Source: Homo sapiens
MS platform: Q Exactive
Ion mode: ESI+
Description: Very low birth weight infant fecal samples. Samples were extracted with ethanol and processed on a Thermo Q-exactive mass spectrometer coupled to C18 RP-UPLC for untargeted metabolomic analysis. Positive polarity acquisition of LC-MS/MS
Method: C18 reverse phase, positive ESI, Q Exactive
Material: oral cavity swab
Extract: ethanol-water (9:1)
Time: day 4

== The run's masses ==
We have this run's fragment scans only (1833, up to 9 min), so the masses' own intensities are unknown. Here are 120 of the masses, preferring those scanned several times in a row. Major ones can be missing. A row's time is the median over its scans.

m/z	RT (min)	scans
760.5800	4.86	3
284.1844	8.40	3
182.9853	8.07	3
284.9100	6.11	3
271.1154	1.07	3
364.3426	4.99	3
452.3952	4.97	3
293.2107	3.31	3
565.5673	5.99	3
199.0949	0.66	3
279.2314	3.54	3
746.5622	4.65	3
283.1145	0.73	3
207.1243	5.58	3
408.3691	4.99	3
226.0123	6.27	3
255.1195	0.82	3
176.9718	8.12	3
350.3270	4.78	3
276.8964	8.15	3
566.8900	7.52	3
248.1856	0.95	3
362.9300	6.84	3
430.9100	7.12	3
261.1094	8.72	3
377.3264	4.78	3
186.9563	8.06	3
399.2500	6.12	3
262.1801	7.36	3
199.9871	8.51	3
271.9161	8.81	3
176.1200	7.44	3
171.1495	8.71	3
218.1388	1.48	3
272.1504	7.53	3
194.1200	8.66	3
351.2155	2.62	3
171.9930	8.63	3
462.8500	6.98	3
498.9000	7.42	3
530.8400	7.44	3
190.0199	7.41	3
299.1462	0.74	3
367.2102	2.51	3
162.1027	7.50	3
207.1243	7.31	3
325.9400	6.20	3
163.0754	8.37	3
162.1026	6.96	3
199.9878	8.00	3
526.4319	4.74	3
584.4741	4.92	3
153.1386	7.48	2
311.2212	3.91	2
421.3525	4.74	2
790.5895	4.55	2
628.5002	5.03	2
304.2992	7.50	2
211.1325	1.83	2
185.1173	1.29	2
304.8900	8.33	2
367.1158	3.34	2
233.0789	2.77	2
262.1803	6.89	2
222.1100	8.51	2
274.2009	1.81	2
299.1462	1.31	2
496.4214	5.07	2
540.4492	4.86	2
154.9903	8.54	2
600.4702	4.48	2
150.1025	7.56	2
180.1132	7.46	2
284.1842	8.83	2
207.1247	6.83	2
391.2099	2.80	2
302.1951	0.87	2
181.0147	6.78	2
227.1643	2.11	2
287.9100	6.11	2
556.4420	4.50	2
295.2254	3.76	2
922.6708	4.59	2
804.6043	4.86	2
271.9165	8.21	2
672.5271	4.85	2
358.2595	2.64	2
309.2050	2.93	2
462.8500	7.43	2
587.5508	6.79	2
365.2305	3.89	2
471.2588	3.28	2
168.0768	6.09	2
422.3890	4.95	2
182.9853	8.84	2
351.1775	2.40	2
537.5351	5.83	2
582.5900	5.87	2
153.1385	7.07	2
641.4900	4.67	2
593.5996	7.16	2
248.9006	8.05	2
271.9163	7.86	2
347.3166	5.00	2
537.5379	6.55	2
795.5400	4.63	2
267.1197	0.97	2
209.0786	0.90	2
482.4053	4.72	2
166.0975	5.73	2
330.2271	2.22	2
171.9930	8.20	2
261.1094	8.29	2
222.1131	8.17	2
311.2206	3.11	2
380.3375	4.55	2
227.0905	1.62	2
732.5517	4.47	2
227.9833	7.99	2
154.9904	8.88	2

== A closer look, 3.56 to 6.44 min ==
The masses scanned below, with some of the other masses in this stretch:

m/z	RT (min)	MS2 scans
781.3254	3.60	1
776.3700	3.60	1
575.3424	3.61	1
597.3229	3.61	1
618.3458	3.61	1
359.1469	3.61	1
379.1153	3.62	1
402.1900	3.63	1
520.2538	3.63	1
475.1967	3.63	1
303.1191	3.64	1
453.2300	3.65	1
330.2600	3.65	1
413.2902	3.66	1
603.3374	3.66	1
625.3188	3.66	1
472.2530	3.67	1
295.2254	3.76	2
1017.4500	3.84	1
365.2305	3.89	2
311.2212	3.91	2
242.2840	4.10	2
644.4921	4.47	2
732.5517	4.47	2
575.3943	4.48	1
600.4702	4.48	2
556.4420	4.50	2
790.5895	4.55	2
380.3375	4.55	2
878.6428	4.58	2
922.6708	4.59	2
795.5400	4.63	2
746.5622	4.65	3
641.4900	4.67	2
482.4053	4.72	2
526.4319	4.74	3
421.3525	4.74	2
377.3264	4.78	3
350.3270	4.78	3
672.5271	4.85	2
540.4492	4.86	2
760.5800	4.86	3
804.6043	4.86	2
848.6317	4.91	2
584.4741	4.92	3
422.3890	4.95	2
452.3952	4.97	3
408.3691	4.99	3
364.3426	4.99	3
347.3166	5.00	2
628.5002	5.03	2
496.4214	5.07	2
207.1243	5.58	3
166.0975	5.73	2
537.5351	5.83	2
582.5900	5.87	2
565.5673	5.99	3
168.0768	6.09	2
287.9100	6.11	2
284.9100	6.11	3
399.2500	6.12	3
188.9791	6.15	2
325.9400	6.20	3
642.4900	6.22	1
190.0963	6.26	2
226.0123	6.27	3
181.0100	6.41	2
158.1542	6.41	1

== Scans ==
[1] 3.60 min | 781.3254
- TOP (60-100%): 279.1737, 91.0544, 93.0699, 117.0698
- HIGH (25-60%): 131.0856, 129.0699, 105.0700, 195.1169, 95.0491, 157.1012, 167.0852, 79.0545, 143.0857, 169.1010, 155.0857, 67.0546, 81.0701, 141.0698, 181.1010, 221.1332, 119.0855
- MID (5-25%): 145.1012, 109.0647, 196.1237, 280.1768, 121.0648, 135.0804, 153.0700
Ion C36H54NaO17+, likely [M+Na]+ of C36H54O17; structure open. Another ion of the same compound would help confirm this. Estimated probability 0.79.
Peak assignments: m/z 67.0546 C5H7+; m/z 79.0545 C6H7+; m/z 81.0701 C6H9+; m/z 91.0544 C7H7+; m/z 93.0699 C7H9+; m/z 95.0491 C6H7O+; m/z 105.0700 C8H9+; m/z 109.0647 C7H9O+; m/z 117.0698 C9H9+; m/z 119.0855 C9H11+; m/z 121.0648 C8H9O+; m/z 129.0699 C10H9+; m/z 131.0856 C10H11+; m/z 135.0804 C9H11O+; m/z 141.0698 C11H9+; m/z 143.0857 C11H11+; m/z 145.1012 C11H13+; m/z 153.0700 C12H9+; m/z 155.0857 C12H11+; m/z 157.1012 C12H13+; m/z 167.0852 C13H11+; m/z 169.1010 C13H13+; m/z 181.1010 C14H13+; m/z 195.1169 C15H15+; m/z 221.1332 C17H17+

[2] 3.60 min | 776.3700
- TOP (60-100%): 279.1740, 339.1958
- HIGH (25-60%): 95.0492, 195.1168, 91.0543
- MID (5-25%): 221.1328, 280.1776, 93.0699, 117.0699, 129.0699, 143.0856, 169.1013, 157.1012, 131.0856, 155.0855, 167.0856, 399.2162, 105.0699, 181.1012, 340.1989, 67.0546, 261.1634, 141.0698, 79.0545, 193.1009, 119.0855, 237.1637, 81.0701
Comes out with scan 1, and the two masses fit one molecule, C36H54O17, as [M+Na]+ there and [M+NH4]+ here. The ion is then C36H58NO17+.
Peak assignments: m/z 67.0546 C5H7+; m/z 79.0545 C6H7+; m/z 81.0701 C6H9+; m/z 91.0543 C7H7+; m/z 93.0699 C7H9+; m/z 95.0492 C6H7O+; m/z 105.0699 C8H9+; m/z 117.0699 C9H9+; m/z 119.0855 C9H11+; m/z 129.0699 C10H9+; m/z 131.0856 C10H11+; m/z 141.0698 C11H9+; m/z 143.0856 C11H11+; m/z 155.0855 C12H11+; m/z 157.1012 C12H13+; m/z 167.0856 C13H11+; m/z 169.1013 C13H13+; m/z 181.1012 C14H13+; m/z 193.1009 C15H13+; m/z 195.1168 C15H15+; m/z 221.1328 C17H17+; m/z 237.1637 C18H21+; m/z 261.1634 C20H21+; m/z 279.1740 C20H23O+; m/z 339.1958 C22H27O3+; m/z 399.2162 C24H31O5+

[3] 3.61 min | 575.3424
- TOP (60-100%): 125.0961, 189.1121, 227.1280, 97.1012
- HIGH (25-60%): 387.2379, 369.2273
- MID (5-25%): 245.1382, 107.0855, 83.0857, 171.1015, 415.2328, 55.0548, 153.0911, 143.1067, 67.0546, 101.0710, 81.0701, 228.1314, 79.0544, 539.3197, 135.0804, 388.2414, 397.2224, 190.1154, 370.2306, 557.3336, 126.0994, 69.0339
Ion formula probably C29H51O11+.
Peak assignments: m/z 55.0548 C4H7+; m/z 67.0546 C5H7+; m/z 69.0339 C4H5O+; m/z 79.0544 C6H7+; m/z 81.0701 C6H9+; m/z 83.0857 C6H11+; m/z 97.1012 C7H13+; m/z 107.0855 C8H11+; m/z 125.0961 C8H13O+; m/z 135.0804 C9H11O+; m/z 143.1067 C8H15O2+; m/z 153.0911 C9H13O2+; m/z 171.1015 C9H15O3+; m/z 189.1121 C9H17O4+; m/z 227.1280 C12H19O4+; m/z 245.1382 C12H21O5+; m/z 369.2273 C20H33O6+; m/z 387.2379 C20H35O7+; m/z 397.2224 C21H33O7+; m/z 415.2328 C21H35O8+; m/z 539.3197 C29H47O9+ (loss of 2 H2O); m/z 557.3336 C29H49O10+ (loss of H2O)

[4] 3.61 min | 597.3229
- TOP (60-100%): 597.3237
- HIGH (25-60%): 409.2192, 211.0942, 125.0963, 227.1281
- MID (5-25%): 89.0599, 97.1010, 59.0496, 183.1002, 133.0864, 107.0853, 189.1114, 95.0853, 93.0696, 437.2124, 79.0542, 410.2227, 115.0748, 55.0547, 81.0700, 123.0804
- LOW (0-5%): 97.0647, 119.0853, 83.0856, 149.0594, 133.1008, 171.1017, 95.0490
Ion formula probably C29H50NaO11+.
Peak assignments: m/z 55.0547 C4H7+; m/z 59.0496 C3H7O+; m/z 79.0542 C6H7+; m/z 81.0700 C6H9+; m/z 83.0856 C6H11+; m/z 89.0599 C4H9O2+; m/z 93.0696 C7H9+; m/z 95.0490 C6H7O+; m/z 95.0853 C7H11+; m/z 97.0647 C6H9O+; m/z 97.1010 C7H13+; m/z 107.0853 C8H11+; m/z 115.0748 C6H11O2+; m/z 119.0853 C9H11+; m/z 123.0804 C8H11O+; m/z 125.0963 C8H13O+; m/z 133.0864 C6H13O3+; m/z 133.1008 C10H13+; m/z 149.0594 C9H9O2+; m/z 171.1017 C9H15O3+; m/z 183.1002 C8H16NaO3+; m/z 189.1114 C9H17O4+; m/z 211.0942 C9H16NaO4+; m/z 227.1281 C12H19O4+; m/z 409.2192 C20H34NaO7+; m/z 437.2124 C21H34NaO8+; m/z 597.3237 C29H50NaO11+ precursor

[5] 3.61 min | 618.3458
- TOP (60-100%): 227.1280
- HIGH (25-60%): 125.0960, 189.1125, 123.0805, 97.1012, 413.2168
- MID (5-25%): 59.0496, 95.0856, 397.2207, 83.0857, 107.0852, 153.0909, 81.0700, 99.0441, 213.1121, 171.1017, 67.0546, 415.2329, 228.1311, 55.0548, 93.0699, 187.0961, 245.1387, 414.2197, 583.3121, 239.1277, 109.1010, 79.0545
Low-mass fragments fit 109.1010 C8H13+, 107.0852 C8H11+, 97.1012 C7H13+, 95.0856 C7H11+, 93.0699 C7H9+, 83.0857 C6H11+, 81.0700 C6H9+, 79.0545 C6H7+, 67.0546 C5H7+, 59.0496 C3H7O+, 55.0548 C4H7+. Tentative formulas, best first: C30H52NO12+ 0.11.

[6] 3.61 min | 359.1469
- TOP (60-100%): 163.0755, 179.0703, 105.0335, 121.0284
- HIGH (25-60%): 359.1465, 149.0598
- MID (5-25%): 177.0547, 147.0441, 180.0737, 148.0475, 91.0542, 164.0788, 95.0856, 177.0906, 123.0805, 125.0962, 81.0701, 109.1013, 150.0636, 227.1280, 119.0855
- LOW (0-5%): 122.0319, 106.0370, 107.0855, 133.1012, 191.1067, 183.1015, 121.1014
Ion C18H24NaO6+, likely [M+Na]+ of C18H24O6; structure open. This scan alone may not settle the call. Estimated probability 0.70.
Peak assignments: m/z 81.0701 C6H9+; m/z 91.0542 C7H7+; m/z 95.0856 C7H11+; m/z 105.0335 C7H5O+; m/z 107.0855 C8H11+; m/z 109.1013 C8H13+; m/z 119.0855 C9H11+; m/z 121.0284 C7H5O2+; m/z 123.0805 C8H11O+; m/z 125.0962 C8H13O+; m/z 133.1012 C10H13+; m/z 147.0441 C9H7O2+; m/z 149.0598 C9H9O2+; m/z 163.0755 C10H11O2+; m/z 177.0547 C10H9O3+; m/z 177.0906 C11H13O2+; m/z 179.0703 C10H11O3+; m/z 227.1280 C12H19O4+; m/z 359.1465 C18H24NaO6+ precursor

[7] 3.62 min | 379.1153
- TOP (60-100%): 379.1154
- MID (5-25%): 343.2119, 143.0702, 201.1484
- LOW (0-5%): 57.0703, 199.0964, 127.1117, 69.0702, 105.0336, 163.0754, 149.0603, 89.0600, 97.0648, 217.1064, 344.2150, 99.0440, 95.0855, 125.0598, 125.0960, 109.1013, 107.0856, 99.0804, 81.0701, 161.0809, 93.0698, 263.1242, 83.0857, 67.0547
Ion C20H20NaO6+, likely [M+Na]+ of C20H20O6; structure open. This scan alone may not settle the call. Estimated probability 0.70.
Peak assignments: m/z 57.0703 C4H9+; m/z 67.0547 C5H7+; m/z 69.0702 C5H9+; m/z 81.0701 C6H9+; m/z 83.0857 C6H11+; m/z 89.0600 C4H9O2+; m/z 93.0698 C7H9+; m/z 95.0855 C7H11+; m/z 97.0648 C6H9O+; m/z 99.0440 C5H7O2+; m/z 99.0804 C6H11O+; m/z 105.0336 C7H5O+; m/z 107.0856 C8H11+; m/z 109.1013 C8H13+; m/z 125.0598 C7H9O2+; m/z 125.0960 C8H13O+; m/z 127.1117 C8H15O+; m/z 143.0702 C7H11O3+; m/z 149.0603 C9H9O2+; m/z 161.0809 C7H13O4+; m/z 163.0754 C10H11O2+; m/z 199.0964 C10H15O4+; m/z 379.1154 C20H20NaO6+ precursor
Possible structures for C20H20O6 [M+Na]+ (probability): Pluviatilol, COc1cc(C2OCC3C(c4ccc5c(c4)OCO5)OCC23)ccc1O, p=12%; not listed, p=88%

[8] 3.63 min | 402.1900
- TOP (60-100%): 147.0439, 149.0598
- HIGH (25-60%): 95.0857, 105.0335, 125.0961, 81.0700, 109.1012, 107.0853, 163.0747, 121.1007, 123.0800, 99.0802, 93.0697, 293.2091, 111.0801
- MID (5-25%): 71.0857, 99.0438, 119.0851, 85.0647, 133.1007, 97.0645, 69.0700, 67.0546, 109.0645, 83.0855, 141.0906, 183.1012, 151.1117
Ion formula probably C22H28NO6+. Another ion of the same compound would help confirm this. Estimated probability 0.52.
Peak assignments: m/z 67.0546 C5H7+; m/z 69.0700 C5H9+; m/z 71.0857 C5H11+; m/z 81.0700 C6H9+; m/z 83.0855 C6H11+; m/z 85.0647 C5H9O+; m/z 93.0697 C7H9+; m/z 95.0857 C7H11+; m/z 97.0645 C6H9O+; m/z 99.0438 C5H7O2+; m/z 99.0802 C6H11O+; m/z 105.0335 C7H5O+; m/z 107.0853 C8H11+; m/z 109.0645 C7H9O+; m/z 109.1012 C8H13+; m/z 111.0801 C7H11O+; m/z 119.0851 C9H11+; m/z 121.1007 C9H13+; m/z 123.0800 C8H11O+; m/z 125.0961 C8H13O+; m/z 133.1007 C10H13+; m/z 141.0906 C8H13O2+; m/z 147.0439 C9H7O2+; m/z 149.0598 C9H9O2+; m/z 151.1117 C10H15O+; m/z 163.0747 C10H11O2+; m/z 183.1012 C10H15O3+

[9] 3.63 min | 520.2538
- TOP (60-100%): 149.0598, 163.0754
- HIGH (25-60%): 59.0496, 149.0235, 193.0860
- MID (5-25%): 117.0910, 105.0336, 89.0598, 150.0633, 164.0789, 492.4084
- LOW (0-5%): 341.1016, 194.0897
Ion formula probably C27H38NO9+. Estimated probability 0.56.
Peak assignments: m/z 59.0496 C3H7O+; m/z 89.0598 C4H9O2+; m/z 105.0336 C7H5O+; m/z 117.0910 C6H13O2+; m/z 149.0235 C8H5O3+; m/z 149.0598 C9H9O2+; m/z 163.0754 C10H11O2+; m/z 193.0860 C11H13O3+

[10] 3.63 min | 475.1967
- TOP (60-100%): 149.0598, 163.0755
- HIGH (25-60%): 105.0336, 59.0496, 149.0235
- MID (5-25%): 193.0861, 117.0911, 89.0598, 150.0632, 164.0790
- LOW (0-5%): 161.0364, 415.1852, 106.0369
Tentatively O=C(OCCOCCOCCOCCOCCOC(=O)c1ccccc1)C(=O)c1ccccc1 or a related isomer (C25H30O9, [M+H]+). Estimated probability 0.50.
Peak assignments: m/z 59.0496 C3H7O+; m/z 89.0598 C4H9O2+; m/z 105.0336 C7H5O+; m/z 117.0911 C6H13O2+; m/z 149.0235 C8H5O3+; m/z 149.0598 C9H9O2+; m/z 163.0755 C10H11O2+; m/z 193.0861 C11H13O3+
Possible structures for C25H30O9 [M+H]+ (probability): O=C(OCCOCCOCCOCCOCCOC(=O)c1ccccc1)C(=O)c1ccccc1, p=16%; not listed, p=84%

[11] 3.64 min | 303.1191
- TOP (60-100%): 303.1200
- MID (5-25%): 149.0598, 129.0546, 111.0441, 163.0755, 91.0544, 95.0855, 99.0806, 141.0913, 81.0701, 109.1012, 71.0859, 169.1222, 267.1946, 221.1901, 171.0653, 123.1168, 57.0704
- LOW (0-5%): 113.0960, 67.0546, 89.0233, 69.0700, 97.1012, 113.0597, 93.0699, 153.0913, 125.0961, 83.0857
Ion formula probably C15H20NaO5+. Estimated probability 0.74.
Peak assignments: m/z 57.0704 C4H9+; m/z 67.0546 C5H7+; m/z 69.0700 C5H9+; m/z 71.0859 C5H11+; m/z 81.0701 C6H9+; m/z 83.0857 C6H11+; m/z 89.0233 C3H5O3+; m/z 91.0544 C7H7+; m/z 93.0699 C7H9+; m/z 95.0855 C7H11+; m/z 97.1012 C7H13+; m/z 99.0806 C6H11O+; m/z 109.1012 C8H13+; m/z 111.0441 C6H7O2+; m/z 113.0597 C6H9O2+; m/z 113.0960 C7H13O+; m/z 123.1168 C9H15+; m/z 125.0961 C8H13O+; m/z 129.0546 C6H9O3+; m/z 141.0913 C8H13O2+; m/z 149.0598 C9H9O2+; m/z 153.0913 C9H13O2+; m/z 163.0755 C10H11O2+; m/z 169.1222 C10H17O2+; m/z 171.0653 C8H11O4+; m/z 303.1200 C15H20NaO5+ precursor

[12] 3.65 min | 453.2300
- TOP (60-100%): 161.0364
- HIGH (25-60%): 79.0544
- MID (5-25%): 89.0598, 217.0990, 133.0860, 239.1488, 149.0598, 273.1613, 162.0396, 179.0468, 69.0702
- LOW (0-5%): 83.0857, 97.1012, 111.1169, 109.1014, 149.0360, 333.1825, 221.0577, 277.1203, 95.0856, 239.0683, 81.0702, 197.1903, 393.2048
Low-mass fragments fit 89.0598 C4H9O2+, 79.0544 C6H7+, 69.0702 C5H9+.

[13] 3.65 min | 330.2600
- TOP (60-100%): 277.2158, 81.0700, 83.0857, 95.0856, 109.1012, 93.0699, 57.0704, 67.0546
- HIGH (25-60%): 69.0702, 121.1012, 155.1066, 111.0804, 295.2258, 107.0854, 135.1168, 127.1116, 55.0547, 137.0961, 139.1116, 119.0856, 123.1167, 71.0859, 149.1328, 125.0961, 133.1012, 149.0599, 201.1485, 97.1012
Low-mass fragments fit 123.1167 C9H15+, 121.1012 C9H13+, 119.0856 C9H11+, 109.1012 C8H13+, 107.0854 C8H11+, 97.1012 C7H13+, 95.0856 C7H11+, 93.0699 C7H9+, 83.0857 C6H11+, 81.0700 C6H9+, 71.0859 C5H11+, 69.0702 C5H9+, 67.0546 C5H7+, 57.0704 C4H9+, 55.0547 C4H7+.

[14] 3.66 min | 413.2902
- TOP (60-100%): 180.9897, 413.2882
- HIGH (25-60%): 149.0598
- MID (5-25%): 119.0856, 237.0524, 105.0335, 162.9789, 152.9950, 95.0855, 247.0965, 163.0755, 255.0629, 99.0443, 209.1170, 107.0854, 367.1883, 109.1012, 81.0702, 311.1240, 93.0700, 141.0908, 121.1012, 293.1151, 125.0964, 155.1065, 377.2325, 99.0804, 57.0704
Ion formula probably C23H41O6+. This scan alone may not settle the call.

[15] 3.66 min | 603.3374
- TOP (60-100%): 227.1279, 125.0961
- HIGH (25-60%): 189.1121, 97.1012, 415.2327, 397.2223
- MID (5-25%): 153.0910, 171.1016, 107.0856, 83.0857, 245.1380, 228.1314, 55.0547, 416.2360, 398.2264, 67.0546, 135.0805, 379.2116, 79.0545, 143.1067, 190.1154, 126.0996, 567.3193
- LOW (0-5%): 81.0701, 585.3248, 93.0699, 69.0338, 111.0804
Ion formula probably C30H51O12+.
Peak assignments: m/z 55.0547 C4H7+; m/z 67.0546 C5H7+; m/z 79.0545 C6H7+; m/z 81.0701 C6H9+; m/z 83.0857 C6H11+; m/z 97.1012 C7H13+; m/z 107.0856 C8H11+; m/z 125.0961 C8H13O+; m/z 135.0805 C9H11O+; m/z 143.1067 C8H15O2+; m/z 153.0910 C9H13O2+; m/z 171.1016 C9H15O3+; m/z 189.1121 C9H17O4+; m/z 227.1279 C12H19O4+; m/z 245.1380 C12H21O5+; m/z 379.2116 C21H31O6+; m/z 397.2223 C21H33O7+; m/z 415.2327 C21H35O8+; m/z 567.3193 C30H47O10+ (loss of 2 H2O); m/z 585.3248 C30H49O11+ (loss of H2O)

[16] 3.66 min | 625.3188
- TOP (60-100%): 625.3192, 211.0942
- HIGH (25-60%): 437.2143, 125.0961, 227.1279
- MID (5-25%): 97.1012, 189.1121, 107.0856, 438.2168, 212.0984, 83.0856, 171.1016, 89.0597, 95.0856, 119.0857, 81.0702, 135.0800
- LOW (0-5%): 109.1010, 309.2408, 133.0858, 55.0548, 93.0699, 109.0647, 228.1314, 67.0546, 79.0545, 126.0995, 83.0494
Ion formula probably C30H50NaO12+.
Peak assignments: m/z 55.0548 C4H7+; m/z 81.0702 C6H9+; m/z 83.0856 C6H11+; m/z 89.0597 C4H9O2+; m/z 93.0699 C7H9+; m/z 95.0856 C7H11+; m/z 97.1012 C7H13+; m/z 107.0856 C8H11+; m/z 109.0647 C7H9O+; m/z 109.1010 C8H13+; m/z 119.0857 C9H11+; m/z 125.0961 C8H13O+; m/z 133.0858 C6H13O3+; m/z 135.0800 C9H11O+; m/z 171.1016 C9H15O3+; m/z 189.1121 C9H17O4+; m/z 211.0942 C9H16NaO4+; m/z 227.1279 C12H19O4+; m/z 437.2143 C21H34NaO8+; m/z 625.3192 C30H50NaO12+ precursor

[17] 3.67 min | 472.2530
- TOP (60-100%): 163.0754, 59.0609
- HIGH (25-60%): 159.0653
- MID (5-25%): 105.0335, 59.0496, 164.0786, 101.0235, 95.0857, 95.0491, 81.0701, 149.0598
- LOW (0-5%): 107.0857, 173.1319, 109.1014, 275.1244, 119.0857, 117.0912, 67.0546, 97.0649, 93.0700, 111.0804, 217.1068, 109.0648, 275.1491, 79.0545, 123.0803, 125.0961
Ion formula probably C24H34N5O5+. This spectrum alone may not be enough to confirm it. Estimated probability 0.63.
Peak assignments: m/z 59.0496 C3H7O+; m/z 59.0609 C2H7N2+; m/z 81.0701 C6H9+; m/z 95.0491 C6H7O+; m/z 95.0857 C7H11+; m/z 101.0235 C4H5O3+; m/z 105.0335 C7H5O+; m/z 107.0857 C8H11+; m/z 109.1014 C8H13+; m/z 119.0857 C9H11+; m/z 149.0598 C9H9O2+; m/z 159.0653 C7H11O4+; m/z 163.0754 C10H11O2+; m/z 173.1319 C13H17+
Possible structures for C24H33N5O5 [M+H]+ (probability): CCC(C)C(NC(=O)CN)C(=O)N1CCCC1C(=O)NC(Cc1c[nH]c2ccccc12)C(=O)O (in silico), p=7%; CC(C)CC(NC(=O)CN)C(=O)N1CCCC1C(=O)NC(Cc1c[nH]c2ccccc12)C(=O)O (in silico), p=5%; not listed, p=88%

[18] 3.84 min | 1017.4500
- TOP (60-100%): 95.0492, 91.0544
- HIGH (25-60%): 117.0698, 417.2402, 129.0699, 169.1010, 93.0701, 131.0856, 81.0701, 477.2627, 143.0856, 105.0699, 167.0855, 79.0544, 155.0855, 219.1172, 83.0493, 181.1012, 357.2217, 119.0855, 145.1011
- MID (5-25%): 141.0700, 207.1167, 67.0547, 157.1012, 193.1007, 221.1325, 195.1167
Low-mass fragments fit 169.1010 C13H13+, 157.1012 C12H13+, 155.0855 C12H11+, 145.1011 C11H13+, 143.0856 C11H11+, 141.0700 C11H9+, 131.0856 C10H11+, 129.0699 C10H9+, 119.0855 C9H11+, 117.0698 C9H9+, 105.0699 C8H9+, 93.0701 C7H9+, 91.0544 C7H7+, 81.0701 C6H9+, 79.0544 C6H7+, 67.0547 C5H7+. Possible markers: 91.0544 (benzyl or tropylium).

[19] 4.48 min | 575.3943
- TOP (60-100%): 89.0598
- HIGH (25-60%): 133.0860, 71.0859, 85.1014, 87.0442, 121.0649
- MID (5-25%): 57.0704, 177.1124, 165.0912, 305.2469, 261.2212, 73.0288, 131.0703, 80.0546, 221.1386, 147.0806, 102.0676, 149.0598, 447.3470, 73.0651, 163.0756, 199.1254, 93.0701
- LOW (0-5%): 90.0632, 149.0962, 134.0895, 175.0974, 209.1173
Tentative formulas, best first: C34H55O7+ 0.51. If right, neutral C34H54O7, [M+H]+. If C34H55O7+: fragments: 447.3470 C28H47O4+, 305.2469 C20H33O2+, 261.2212 C18H29O+, 165.0912 C10H13O2+, 163.0756 C10H11O2+, 149.0598 C9H9O2+, 147.0806 C10H11O+, 131.0703 C6H11O3+, 121.0649 C8H9O+, 93.0701 C7H9+, 87.0442 C4H7O2+, 85.1014 C6H13+, 73.0651 C4H9O+, 73.0288 C3H5O2+, 71.0859 C5H11+, 57.0704 C4H9+.

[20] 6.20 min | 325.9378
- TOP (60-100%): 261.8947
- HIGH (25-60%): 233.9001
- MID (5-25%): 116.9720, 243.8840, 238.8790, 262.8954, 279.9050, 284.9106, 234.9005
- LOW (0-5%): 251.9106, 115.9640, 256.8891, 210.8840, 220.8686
Likely inorganic or metal-containing ion. Estimated probability 0.80.

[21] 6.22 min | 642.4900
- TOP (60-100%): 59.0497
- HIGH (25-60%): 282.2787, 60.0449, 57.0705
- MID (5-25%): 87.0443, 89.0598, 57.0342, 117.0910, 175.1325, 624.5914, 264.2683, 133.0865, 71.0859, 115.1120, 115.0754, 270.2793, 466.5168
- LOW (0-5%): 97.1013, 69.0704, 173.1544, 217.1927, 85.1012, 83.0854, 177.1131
Low-mass fragments fit 133.0865 C6H13O3+, 89.0598 C4H9O2+, 87.0443 C4H7O2+, 71.0859 C5H11+, 60.0449 C2H6NO+, 59.0497 C3H7O+, 57.0705 C4H9+, 57.0342 C3H5O+. Tentative formulas, best first: C43H64NO3+ 0.13.

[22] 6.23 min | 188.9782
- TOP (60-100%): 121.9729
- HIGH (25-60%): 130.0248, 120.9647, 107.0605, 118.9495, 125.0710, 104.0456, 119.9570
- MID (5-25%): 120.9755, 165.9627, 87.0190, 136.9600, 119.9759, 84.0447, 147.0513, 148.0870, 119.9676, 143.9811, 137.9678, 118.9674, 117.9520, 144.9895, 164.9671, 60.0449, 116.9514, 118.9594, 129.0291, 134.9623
Likely inorganic or metal-containing ion. This scan alone may not settle the call. Estimated probability 0.78.

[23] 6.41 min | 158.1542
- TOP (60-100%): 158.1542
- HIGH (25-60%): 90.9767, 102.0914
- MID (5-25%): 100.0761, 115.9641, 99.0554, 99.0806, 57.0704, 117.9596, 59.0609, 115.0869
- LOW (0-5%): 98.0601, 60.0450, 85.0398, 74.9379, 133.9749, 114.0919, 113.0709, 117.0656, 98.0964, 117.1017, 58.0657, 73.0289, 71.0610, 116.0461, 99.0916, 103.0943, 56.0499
Ion formula C9H20NO+; adduct and structure open. This scan alone may not settle the call.

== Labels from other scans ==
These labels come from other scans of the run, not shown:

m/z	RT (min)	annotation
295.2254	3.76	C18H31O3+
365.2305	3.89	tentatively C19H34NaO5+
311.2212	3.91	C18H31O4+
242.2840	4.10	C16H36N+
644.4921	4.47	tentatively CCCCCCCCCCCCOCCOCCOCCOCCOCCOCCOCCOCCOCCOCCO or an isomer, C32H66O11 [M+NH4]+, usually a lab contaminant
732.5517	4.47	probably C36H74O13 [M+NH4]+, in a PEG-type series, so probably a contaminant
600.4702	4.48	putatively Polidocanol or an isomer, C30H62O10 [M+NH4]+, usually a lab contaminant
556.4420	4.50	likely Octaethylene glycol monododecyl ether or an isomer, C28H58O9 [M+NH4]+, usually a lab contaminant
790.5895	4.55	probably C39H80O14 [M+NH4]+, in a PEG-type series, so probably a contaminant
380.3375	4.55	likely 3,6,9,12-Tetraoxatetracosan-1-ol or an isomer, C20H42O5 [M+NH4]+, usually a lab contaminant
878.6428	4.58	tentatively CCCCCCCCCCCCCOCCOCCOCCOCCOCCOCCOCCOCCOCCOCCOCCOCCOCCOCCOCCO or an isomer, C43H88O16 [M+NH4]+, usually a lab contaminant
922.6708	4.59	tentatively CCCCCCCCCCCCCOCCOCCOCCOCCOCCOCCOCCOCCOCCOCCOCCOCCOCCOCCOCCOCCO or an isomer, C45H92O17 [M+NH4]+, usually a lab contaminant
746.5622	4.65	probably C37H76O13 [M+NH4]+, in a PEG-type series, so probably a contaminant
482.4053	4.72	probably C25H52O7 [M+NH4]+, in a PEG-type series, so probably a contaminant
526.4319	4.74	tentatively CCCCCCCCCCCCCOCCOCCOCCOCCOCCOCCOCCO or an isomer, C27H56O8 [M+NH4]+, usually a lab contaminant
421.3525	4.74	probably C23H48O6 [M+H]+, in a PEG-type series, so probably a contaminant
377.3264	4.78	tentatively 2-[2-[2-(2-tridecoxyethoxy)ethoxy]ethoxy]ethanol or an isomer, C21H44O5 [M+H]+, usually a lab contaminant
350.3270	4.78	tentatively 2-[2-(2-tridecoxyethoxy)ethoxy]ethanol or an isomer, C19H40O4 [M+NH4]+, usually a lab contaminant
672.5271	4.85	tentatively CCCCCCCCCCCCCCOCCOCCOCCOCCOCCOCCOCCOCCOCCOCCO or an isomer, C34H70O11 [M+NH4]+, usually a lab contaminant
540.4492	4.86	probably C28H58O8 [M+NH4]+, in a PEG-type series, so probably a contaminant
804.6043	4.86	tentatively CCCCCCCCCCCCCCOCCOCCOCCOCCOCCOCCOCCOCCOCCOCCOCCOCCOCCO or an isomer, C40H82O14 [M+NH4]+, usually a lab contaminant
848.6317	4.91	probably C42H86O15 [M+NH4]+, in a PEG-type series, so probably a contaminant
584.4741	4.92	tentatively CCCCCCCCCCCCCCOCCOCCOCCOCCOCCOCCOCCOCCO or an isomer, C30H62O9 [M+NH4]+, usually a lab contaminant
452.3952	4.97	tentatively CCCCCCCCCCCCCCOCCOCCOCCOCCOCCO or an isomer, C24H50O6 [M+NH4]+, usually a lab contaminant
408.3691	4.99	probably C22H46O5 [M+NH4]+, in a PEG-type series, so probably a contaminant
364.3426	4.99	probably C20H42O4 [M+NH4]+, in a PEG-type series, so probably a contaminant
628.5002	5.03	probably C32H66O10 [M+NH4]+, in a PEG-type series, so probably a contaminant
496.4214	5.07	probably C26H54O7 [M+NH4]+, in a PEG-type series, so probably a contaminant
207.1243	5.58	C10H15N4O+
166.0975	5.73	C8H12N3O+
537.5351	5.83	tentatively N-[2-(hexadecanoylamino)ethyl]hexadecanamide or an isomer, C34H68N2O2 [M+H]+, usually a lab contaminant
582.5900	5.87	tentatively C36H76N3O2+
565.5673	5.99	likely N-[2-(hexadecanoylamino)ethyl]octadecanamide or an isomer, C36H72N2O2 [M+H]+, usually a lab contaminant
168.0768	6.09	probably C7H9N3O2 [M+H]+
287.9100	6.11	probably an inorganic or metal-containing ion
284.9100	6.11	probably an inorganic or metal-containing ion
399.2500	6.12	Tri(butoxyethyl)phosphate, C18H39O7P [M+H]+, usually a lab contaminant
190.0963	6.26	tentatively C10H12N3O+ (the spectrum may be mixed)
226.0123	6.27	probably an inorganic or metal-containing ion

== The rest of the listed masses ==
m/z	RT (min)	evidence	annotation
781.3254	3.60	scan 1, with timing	probably [M+Na]+ of the molecule that gives 776.3700 (C36H54O17)
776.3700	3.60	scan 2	probably C36H54O17 [M+NH4]+
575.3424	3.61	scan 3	tentatively C29H51O11+
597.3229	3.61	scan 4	tentatively C29H50NaO11+
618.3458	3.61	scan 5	not assigned
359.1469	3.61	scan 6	probably C18H24O6 [M+Na]+
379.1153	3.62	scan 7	probably C20H20O6 [M+Na]+
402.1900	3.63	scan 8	tentatively C22H28NO6+
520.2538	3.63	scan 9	tentatively C27H38NO9+
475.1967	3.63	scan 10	tentatively O=C(OCCOCCOCCOCCOCCOC(=O)c1ccccc1)C(=O)c1ccccc1 or an isomer, C25H30O9 [M+H]+, usually a lab contaminant
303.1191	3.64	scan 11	tentatively C15H20NaO5+
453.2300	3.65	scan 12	not assigned
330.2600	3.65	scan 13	not assigned
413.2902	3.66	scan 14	tentatively C23H41O6+
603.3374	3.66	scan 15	tentatively C30H51O12+
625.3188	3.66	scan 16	tentatively C30H50NaO12+
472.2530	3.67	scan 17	tentatively C24H34N5O5+
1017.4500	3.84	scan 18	not assigned
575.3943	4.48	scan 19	not assigned
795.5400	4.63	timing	probably [M+Na]+ of the molecule that gives 790.5895 (C39H80O14), in a PEG-type series, so probably a contaminant
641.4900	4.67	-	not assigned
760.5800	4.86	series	likely a PEG-type polymer or detergent, in a series 44.026 Da apart in neutral mass
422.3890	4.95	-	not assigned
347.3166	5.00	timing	probably [M+H]+ of the molecule that gives 364.3426 (C20H42O4), in a PEG-type series, so probably a contaminant
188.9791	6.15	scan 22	probably an inorganic or metal-containing ion
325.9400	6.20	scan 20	probably an inorganic or metal-containing ion
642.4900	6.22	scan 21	not assigned
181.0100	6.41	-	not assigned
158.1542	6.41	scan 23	probably C9H20NO+

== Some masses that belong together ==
- At 3.60 min, 2 masses probably come from one molecule, C36H54O17: 776.3700 [M+NH4]+ and 781.3254 [M+Na]+.
- At 4.55 min, 2 masses probably come from one molecule, C39H80O14, in a PEG-type series, so probably a contaminant: 790.5895 [M+NH4]+ and 795.5400 [M+Na]+.
- At 4.99 min, 2 masses probably come from one molecule, C20H42O4, in a PEG-type series, so probably a contaminant: 364.3426 [M+NH4]+ and 347.3166 [M+H]+.